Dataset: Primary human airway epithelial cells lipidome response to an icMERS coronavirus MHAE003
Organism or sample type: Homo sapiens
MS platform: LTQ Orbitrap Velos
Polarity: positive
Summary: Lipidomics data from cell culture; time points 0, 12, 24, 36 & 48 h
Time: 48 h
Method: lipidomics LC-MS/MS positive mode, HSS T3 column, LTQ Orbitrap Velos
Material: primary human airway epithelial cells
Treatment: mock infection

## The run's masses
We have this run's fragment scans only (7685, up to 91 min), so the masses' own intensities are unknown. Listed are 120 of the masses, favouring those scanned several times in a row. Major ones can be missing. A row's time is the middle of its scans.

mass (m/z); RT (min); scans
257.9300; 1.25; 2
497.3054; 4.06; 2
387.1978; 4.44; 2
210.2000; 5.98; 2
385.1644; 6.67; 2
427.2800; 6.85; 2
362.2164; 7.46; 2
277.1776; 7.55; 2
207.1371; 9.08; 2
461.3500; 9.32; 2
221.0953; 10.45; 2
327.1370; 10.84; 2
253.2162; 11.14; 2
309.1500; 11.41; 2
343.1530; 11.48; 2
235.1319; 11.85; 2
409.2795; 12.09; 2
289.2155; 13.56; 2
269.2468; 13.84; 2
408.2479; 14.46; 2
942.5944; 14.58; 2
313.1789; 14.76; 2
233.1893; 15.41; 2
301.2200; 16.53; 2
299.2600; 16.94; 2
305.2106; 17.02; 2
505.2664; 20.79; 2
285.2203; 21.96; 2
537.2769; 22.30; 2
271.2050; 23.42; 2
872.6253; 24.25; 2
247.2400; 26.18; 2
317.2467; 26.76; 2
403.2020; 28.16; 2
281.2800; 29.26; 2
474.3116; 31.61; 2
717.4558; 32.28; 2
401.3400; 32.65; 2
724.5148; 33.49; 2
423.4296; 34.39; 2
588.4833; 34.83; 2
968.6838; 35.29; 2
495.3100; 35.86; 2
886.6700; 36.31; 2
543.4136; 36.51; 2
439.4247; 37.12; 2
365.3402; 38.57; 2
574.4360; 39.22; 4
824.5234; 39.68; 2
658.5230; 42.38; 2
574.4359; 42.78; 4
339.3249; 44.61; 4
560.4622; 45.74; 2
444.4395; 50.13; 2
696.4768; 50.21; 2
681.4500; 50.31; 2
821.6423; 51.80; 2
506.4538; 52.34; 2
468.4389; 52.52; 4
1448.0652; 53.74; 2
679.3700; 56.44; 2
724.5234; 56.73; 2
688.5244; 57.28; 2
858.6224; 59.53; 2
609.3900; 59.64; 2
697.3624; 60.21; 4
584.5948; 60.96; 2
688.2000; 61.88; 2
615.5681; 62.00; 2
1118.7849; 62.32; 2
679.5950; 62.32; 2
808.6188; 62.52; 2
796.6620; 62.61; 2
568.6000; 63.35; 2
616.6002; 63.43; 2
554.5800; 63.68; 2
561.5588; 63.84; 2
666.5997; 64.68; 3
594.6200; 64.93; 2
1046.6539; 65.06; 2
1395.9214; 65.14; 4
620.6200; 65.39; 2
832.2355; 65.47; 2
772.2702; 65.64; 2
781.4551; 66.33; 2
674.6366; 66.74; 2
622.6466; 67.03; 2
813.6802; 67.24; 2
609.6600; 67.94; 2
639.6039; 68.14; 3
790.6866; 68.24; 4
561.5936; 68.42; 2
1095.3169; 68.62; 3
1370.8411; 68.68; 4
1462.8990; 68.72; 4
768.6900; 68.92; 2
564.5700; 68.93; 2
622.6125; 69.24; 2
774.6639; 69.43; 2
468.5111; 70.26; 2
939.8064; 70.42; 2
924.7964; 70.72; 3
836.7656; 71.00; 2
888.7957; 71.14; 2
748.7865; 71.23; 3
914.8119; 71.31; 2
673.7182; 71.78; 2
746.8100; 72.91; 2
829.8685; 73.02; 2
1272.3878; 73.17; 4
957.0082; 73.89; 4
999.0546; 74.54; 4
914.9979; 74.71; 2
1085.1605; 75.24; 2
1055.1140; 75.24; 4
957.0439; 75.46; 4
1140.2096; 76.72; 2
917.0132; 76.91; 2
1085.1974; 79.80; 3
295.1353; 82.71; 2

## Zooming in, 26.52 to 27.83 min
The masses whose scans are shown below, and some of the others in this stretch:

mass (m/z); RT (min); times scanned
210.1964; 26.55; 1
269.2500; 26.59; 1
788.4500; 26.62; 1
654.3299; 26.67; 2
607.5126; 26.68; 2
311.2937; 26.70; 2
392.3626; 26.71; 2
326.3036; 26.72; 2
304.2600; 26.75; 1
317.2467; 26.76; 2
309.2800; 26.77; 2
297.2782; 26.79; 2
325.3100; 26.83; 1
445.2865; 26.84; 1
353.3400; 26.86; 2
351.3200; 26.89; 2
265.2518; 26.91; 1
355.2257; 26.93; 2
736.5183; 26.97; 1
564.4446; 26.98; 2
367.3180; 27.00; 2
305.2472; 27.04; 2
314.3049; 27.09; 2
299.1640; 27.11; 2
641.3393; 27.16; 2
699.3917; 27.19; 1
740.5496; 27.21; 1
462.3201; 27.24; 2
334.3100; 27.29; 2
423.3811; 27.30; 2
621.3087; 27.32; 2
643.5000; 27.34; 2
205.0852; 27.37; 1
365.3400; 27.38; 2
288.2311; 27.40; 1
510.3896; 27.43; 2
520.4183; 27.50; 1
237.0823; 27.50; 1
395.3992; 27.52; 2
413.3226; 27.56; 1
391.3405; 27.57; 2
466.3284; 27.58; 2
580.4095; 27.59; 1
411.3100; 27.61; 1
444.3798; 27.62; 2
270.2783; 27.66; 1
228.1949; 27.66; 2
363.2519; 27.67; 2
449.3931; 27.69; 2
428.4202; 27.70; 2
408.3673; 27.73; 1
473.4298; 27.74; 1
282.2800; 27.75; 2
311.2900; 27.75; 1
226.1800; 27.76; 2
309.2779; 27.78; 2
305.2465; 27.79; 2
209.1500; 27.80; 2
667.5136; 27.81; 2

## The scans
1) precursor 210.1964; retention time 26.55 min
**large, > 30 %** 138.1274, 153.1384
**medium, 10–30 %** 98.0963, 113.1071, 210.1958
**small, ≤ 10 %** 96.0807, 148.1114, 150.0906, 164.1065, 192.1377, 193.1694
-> C12H24N3+; most likely C12H23N3 as [M+H]+. No structure assigned. Estimated probability 0.85.
Annotated peaks:
210.1958: C12H24N3+ precursor
193.1694: C12H21N2+ loss of NH3
153.1384: C9H17N2+ loss of C3H7N
138.1274: C9H16N+ loss of C3H8N2
113.1071: C6H13N2+ loss of C6H11N
98.0963: C6H12N+

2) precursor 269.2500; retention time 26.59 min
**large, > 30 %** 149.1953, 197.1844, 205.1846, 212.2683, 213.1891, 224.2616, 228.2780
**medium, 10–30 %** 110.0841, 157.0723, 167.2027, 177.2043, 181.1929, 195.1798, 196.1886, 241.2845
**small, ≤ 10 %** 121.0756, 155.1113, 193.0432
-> Neutral losses: C4H8 to 213.1891.

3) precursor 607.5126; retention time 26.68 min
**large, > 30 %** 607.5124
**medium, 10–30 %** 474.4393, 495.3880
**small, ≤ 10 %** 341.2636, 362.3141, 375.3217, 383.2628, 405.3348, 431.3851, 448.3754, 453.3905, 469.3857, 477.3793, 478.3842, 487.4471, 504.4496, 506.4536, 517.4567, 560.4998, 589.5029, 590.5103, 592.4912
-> Reads as inorganic or metal-containing ion. This scan alone may not settle the call. Estimated probability 0.72.

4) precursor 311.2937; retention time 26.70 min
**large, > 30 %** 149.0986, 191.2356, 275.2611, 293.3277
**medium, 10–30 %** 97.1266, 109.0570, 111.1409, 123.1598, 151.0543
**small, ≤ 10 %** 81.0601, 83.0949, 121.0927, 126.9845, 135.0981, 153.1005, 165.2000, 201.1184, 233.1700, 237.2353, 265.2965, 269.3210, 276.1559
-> Tentative composition C20H39O2+. Much of the strong signal is not assigned to this ion.

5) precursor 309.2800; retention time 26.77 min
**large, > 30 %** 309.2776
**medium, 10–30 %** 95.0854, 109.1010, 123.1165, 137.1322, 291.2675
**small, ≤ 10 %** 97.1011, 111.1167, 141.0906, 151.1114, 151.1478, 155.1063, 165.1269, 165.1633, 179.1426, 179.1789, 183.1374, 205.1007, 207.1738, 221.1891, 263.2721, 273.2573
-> Ion formula C20H37O2+; adduct and structure open. Estimated probability 1.00.
Annotated peaks:
309.2776: C20H37O2+ precursor
291.2675: C20H35O+ loss of H2O
273.2573: C20H33+ loss of 2 H2O
263.2721: C19H35+ loss of CH2O2
221.1891: C15H25O+ loss of C5H12O
207.1738: C14H23O+
183.1374: C11H19O2+
179.1789: C13H23+
179.1426: C12H19O+
165.1633: C12H21+
165.1269: C11H17O+
155.1063: C9H15O2+
151.1478: C11H19+
151.1114: C10H15O+
141.0906: C8H13O2+
137.1322: C10H17+
123.1165: C9H15+
111.1167: C8H15+
109.1010: C8H13+
97.1011: C7H13+
95.0854: C7H11+

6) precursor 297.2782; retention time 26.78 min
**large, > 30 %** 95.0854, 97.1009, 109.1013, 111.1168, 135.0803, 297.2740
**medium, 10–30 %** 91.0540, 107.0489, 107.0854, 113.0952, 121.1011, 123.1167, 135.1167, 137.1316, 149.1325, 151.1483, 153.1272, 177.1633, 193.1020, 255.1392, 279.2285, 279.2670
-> C19H37O2+; most likely C19H36O2 as [M+H]+. No structure assigned. Estimated probability 0.83.
Annotated peaks:
279.2670: C19H35O+ loss of H2O
153.1272: C10H17O+
151.1483: C11H19+
149.1325: C11H17+
137.1316: C10H17+
135.1167: C10H15+
123.1167: C9H15+
121.1011: C9H13+
113.0952: C7H13O+
111.1168: C8H15+
109.1013: C8H13+
107.0854: C8H11+
97.1009: C7H13+
95.0854: C7H11+
91.0540: C7H7+

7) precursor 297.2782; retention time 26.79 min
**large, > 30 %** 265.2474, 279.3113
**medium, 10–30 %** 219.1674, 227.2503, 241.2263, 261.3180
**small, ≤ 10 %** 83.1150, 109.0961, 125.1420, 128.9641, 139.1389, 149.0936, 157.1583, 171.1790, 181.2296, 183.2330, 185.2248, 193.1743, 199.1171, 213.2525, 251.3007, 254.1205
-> Tentative composition C19H37O2+. Much of the strong signal is not assigned to this ion.

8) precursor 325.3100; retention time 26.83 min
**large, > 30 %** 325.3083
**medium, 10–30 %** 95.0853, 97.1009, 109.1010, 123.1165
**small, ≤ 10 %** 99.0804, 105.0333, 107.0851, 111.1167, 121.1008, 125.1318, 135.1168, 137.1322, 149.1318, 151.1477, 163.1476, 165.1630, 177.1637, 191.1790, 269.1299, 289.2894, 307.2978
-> C21H41O2+; most likely C21H40O2 as [M+H]+. No structure assigned. Estimated probability 0.90.
Annotated peaks:
325.3083: C21H41O2+ precursor
307.2978: C21H39O+ loss of H2O
289.2894: C21H37+ loss of 2 H2O
177.1637: C13H21+
165.1630: C12H21+
163.1476: C12H19+
151.1477: C11H19+
149.1318: C11H17+
137.1322: C10H17+
135.1168: C10H15+
125.1318: C9H17+
123.1165: C9H15+
121.1008: C9H13+
111.1167: C8H15+
109.1010: C8H13+
107.0851: C8H11+
99.0804: C6H11O+
97.1009: C7H13+
95.0853: C7H11+

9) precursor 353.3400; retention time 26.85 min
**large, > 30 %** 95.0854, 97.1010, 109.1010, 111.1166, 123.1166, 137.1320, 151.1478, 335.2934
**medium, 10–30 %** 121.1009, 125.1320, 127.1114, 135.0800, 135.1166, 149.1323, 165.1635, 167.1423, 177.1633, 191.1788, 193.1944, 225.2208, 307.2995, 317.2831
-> C23H45O2+; most likely C23H44O2 as [M+H]+. No structure assigned. Estimated probability 0.91.
Annotated peaks:
307.2995: C21H39O+ loss of C2H6O
225.2208: C15H29O+
193.1944: C14H25+
191.1788: C14H23+
177.1633: C13H21+
167.1423: C11H19O+
165.1635: C12H21+
151.1478: C11H19+
149.1323: C11H17+
137.1320: C10H17+
135.1166: C10H15+
127.1114: C8H15O+
125.1320: C9H17+
123.1166: C9H15+
121.1009: C9H13+
111.1166: C8H15+
109.1010: C8H13+
97.1010: C7H13+
95.0854: C7H11+

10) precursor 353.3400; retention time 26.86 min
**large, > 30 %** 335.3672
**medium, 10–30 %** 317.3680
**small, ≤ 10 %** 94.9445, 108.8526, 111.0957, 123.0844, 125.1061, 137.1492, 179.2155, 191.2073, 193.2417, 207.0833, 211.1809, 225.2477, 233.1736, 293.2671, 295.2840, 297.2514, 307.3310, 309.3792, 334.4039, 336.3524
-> Ion formula C23H45O2+; adduct and structure open. This scan alone may not settle the call. Much of the strong signal is not assigned to this ion.

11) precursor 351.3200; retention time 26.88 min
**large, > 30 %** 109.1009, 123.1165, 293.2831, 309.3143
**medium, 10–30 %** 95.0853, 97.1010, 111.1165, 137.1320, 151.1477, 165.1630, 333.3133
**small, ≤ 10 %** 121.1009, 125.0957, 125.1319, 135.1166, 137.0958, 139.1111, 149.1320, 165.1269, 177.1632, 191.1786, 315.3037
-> By mass alone: 151.1477 C11H19+, 149.1320 C11H17+, 137.1320 C10H17+, 135.1166 C10H15+, 125.1319 C9H17+, 123.1165 C9H15+, 121.1009 C9H13+, 111.1165 C8H15+, 109.1009 C8H13+, 97.1010 C7H13+, 95.0853 C7H11+.

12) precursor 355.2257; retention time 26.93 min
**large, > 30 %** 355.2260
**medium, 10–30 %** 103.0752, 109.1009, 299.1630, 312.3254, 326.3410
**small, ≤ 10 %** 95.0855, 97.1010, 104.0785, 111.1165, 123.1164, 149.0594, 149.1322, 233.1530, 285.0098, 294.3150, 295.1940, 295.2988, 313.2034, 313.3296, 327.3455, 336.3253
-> C23H31O3+; most likely C23H30O3 as [M+H]+. No structure assigned.

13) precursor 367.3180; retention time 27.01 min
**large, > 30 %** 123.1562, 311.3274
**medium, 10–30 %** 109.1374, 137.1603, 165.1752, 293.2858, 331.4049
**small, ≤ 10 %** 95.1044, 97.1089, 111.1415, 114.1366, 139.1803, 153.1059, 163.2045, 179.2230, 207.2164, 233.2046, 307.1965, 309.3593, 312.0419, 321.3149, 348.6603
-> Tentative composition C23H43O3+. Much of the strong signal is not assigned to this ion.

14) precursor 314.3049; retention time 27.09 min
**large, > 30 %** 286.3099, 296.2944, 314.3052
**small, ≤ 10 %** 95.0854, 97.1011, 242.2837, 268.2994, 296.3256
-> C19H40NO2+; most likely C19H39NO2 as [M+H]+. No structure assigned. Estimated probability 0.82.
Annotated peaks:
314.3052: C19H40NO2+ precursor
296.2944: C19H38NO+ loss of H2O
286.3099: C18H40NO+ loss of CO
268.2994: C18H38N+ loss of CH2O2
242.2837: C16H36N+ loss of C3H4O2

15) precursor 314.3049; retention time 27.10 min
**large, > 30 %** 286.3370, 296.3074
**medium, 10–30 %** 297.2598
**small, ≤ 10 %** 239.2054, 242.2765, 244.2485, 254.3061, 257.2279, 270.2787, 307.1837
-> Tentative composition C19H40NO2+. Much of the strong signal is not assigned to this ion.

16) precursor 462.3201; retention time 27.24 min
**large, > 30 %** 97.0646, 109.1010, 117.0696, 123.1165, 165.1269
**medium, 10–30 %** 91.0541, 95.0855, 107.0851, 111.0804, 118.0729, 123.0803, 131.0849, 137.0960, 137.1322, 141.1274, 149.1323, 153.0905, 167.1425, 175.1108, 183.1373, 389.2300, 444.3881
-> Tentative composition C27H44NO5+. Estimated probability 0.76.
Annotated peaks:
389.2300: C23H33O5+ loss of C4H11N
183.1373: C11H19O2+
175.1108: C12H15O+
167.1425: C11H19O+
165.1269: C11H17O+
153.0905: C9H13O2+
149.1323: C11H17+
141.1274: C9H17O+
137.1322: C10H17+
137.0960: C9H13O+
131.0849: C10H11+
123.1165: C9H15+
123.0803: C8H11O+
117.0696: C9H9+
111.0804: C7H11O+
109.1010: C8H13+
107.0851: C8H11+
97.0646: C6H9O+
95.0855: C7H11+
91.0541: C7H7+

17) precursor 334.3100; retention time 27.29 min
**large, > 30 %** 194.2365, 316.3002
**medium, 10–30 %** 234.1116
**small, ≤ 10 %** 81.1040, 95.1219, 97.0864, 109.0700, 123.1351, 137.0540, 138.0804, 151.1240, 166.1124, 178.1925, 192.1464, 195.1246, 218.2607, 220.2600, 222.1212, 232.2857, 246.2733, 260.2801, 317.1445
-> Tentative composition C22H40NO+. Estimated probability 0.61.
Annotated peaks:
316.3002: C22H38N+ loss of H2O

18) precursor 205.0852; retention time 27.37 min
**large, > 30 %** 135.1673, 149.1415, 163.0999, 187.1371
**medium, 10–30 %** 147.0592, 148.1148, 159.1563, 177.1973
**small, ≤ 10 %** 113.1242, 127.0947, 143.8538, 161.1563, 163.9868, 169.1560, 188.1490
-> Tentative composition C12H13O3+. This scan alone may not settle the call. Much of the strong signal is not assigned to this ion.

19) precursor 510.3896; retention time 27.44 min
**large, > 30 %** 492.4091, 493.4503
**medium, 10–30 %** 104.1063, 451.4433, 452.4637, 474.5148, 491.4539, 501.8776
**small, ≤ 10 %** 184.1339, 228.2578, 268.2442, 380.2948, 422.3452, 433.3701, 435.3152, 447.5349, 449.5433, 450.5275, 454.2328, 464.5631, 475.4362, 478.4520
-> Tentative composition C26H57NO6P+. Much of the strong signal is not assigned to this ion.

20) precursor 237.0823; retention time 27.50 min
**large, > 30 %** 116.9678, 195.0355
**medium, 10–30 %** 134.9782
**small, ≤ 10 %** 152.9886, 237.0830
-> Reads as inorganic or metal-containing ion. Estimated probability 0.93.

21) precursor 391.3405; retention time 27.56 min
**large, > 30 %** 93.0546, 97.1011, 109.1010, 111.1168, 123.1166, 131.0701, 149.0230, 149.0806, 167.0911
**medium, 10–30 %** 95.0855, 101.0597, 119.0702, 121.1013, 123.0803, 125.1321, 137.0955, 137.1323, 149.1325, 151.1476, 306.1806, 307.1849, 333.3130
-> C22H47O5+; most likely C22H46O5 as [M+H]+. No structure assigned. Estimated probability 0.95.
Annotated peaks:
167.0911: C6H15O5+
151.1476: C11H19+
149.1325: C11H17+
149.0806: C6H13O4+
137.1323: C10H17+
137.0955: C9H13O+
131.0701: C6H11O3+
125.1321: C9H17+
123.1166: C9H15+
123.0803: C8H11O+
121.1013: C9H13+
119.0702: C5H11O3+
111.1168: C8H15+
109.1010: C8H13+
101.0597: C5H9O2+
97.1011: C7H13+
95.0855: C7H11+
93.0546: C3H9O3+
Possible structures for C22H46O5 [M+H]+ (probability):
CC(C)CCCC(C)CCCC(C)CCCOCC(O)COCC(O)CO (0.26)
3-(3-hexadecoxy-2-hydroxypropoxy)propane-1,2-diol, CCCCCCCCCCCCCCCCOCC(O)COCC(O)CO (0.14)
not listed (0.60)

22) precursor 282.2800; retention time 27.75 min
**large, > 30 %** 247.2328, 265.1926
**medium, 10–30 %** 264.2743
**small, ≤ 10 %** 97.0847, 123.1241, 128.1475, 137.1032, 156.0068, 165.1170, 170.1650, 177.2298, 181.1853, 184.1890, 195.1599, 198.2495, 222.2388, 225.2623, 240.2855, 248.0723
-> Ion formula C18H36NO+; adduct and structure open. This scan alone may not settle the call. Much of the strong signal is not assigned to this ion.

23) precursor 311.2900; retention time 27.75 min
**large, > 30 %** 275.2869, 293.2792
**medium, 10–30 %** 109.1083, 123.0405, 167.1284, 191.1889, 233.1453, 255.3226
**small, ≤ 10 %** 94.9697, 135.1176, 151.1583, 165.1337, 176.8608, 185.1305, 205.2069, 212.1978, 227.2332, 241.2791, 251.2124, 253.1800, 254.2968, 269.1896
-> Neutral losses: H2O to 293.2792.

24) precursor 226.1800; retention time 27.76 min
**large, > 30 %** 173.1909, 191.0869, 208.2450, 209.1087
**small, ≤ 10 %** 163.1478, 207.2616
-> Ion formula C13H24NO2+; adduct and structure open. This scan alone may not settle the call. Much of the strong signal is not assigned to this ion.

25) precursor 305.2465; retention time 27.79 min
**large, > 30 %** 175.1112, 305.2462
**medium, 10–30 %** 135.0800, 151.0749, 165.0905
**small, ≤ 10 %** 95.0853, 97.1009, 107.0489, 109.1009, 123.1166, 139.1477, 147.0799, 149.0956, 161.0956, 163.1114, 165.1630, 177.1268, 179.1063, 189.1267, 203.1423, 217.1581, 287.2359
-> Ion formula C20H33O2+; adduct and structure open. Estimated probability 1.00.
Annotated peaks:
305.2462: C20H33O2+ precursor
287.2359: C20H31O+ loss of H2O
217.1581: C15H21O+ loss of C5H12O
203.1423: C14H19O+
189.1267: C13H17O+
179.1063: C11H15O2+
177.1268: C12H17O+
175.1112: C12H15O+
165.1630: C12H21+
165.0905: C10H13O2+
163.1114: C11H15O+
161.0956: C11H13O+
151.0749: C9H11O2+
149.0956: C10H13O+
147.0799: C10H11O+
139.1477: C10H19+
135.0800: C9H11O+
123.1166: C9H15+
109.1009: C8H13+
107.0489: C7H7O+
97.1009: C7H13+
95.0853: C7H11+

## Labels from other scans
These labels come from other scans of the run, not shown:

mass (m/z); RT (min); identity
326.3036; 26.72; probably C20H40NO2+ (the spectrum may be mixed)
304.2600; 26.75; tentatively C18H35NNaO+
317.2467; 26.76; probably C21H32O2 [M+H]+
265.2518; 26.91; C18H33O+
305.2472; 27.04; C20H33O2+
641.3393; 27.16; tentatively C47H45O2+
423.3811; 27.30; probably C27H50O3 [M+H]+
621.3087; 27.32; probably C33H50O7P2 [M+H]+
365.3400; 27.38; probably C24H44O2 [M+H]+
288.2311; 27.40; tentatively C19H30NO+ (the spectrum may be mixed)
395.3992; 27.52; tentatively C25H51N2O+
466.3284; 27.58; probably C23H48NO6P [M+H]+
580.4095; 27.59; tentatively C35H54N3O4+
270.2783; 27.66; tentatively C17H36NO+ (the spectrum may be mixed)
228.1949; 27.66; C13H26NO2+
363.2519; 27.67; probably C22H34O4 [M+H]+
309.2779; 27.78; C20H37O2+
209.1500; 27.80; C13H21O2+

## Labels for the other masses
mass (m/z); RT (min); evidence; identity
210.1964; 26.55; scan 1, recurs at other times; probably C12H23N3 [M+H]+ (perhaps background, or a peak's tail)
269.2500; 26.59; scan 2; not assigned
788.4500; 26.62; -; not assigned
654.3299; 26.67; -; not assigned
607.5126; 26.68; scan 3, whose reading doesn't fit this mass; not assigned
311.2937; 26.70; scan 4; tentatively C20H39O2+ (the spectrum may be mixed)
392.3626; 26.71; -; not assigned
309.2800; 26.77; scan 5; C20H37O2+
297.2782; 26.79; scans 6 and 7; probably C19H36O2 [M+H]+
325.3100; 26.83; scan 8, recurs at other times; probably C21H40O2 [M+H]+ (perhaps background, or a peak's tail)
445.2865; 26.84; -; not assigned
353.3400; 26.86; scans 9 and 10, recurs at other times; probably C23H44O2 [M+H]+ (perhaps background, or a peak's tail)
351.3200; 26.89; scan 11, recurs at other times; not assigned (perhaps background, or a peak's tail)
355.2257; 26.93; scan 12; probably C23H30O3 [M+H]+
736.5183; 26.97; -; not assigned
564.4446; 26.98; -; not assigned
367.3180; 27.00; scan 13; tentatively C23H43O3+ (the spectrum may be mixed)
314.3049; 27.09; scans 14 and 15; probably C19H39NO2 [M+H]+
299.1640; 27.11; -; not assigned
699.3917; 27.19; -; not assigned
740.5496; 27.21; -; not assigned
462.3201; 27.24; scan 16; tentatively C27H44NO5+
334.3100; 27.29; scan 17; tentatively C22H40NO+
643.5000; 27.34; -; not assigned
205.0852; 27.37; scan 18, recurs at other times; tentatively C12H13O3+ (the spectrum may be mixed) (perhaps background, or a peak's tail)
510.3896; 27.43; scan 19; tentatively C26H57NO6P+ (the spectrum may be mixed)
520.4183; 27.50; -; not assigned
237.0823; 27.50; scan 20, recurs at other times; probably an inorganic or metal-containing ion (perhaps background, or a peak's tail)
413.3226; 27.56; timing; probably [M+Na]+ of the molecule that gives 391.3405 (C22H46O5)
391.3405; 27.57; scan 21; probably C22H46O5 [M+H]+
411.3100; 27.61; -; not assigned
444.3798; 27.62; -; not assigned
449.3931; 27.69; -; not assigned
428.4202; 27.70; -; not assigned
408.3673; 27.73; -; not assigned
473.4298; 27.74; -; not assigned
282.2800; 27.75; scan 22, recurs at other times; probably C18H36NO+ (the spectrum may be mixed) (perhaps background, or a peak's tail)
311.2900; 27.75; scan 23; not assigned
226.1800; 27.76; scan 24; probably C13H24NO2+ (the spectrum may be mixed)
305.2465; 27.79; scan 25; C20H33O2+
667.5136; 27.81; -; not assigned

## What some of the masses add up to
- At 27.57 min, 2 masses probably come from one molecule, C22H46O5: 391.3405 [M+H]+ and 413.3226 [M+Na]+.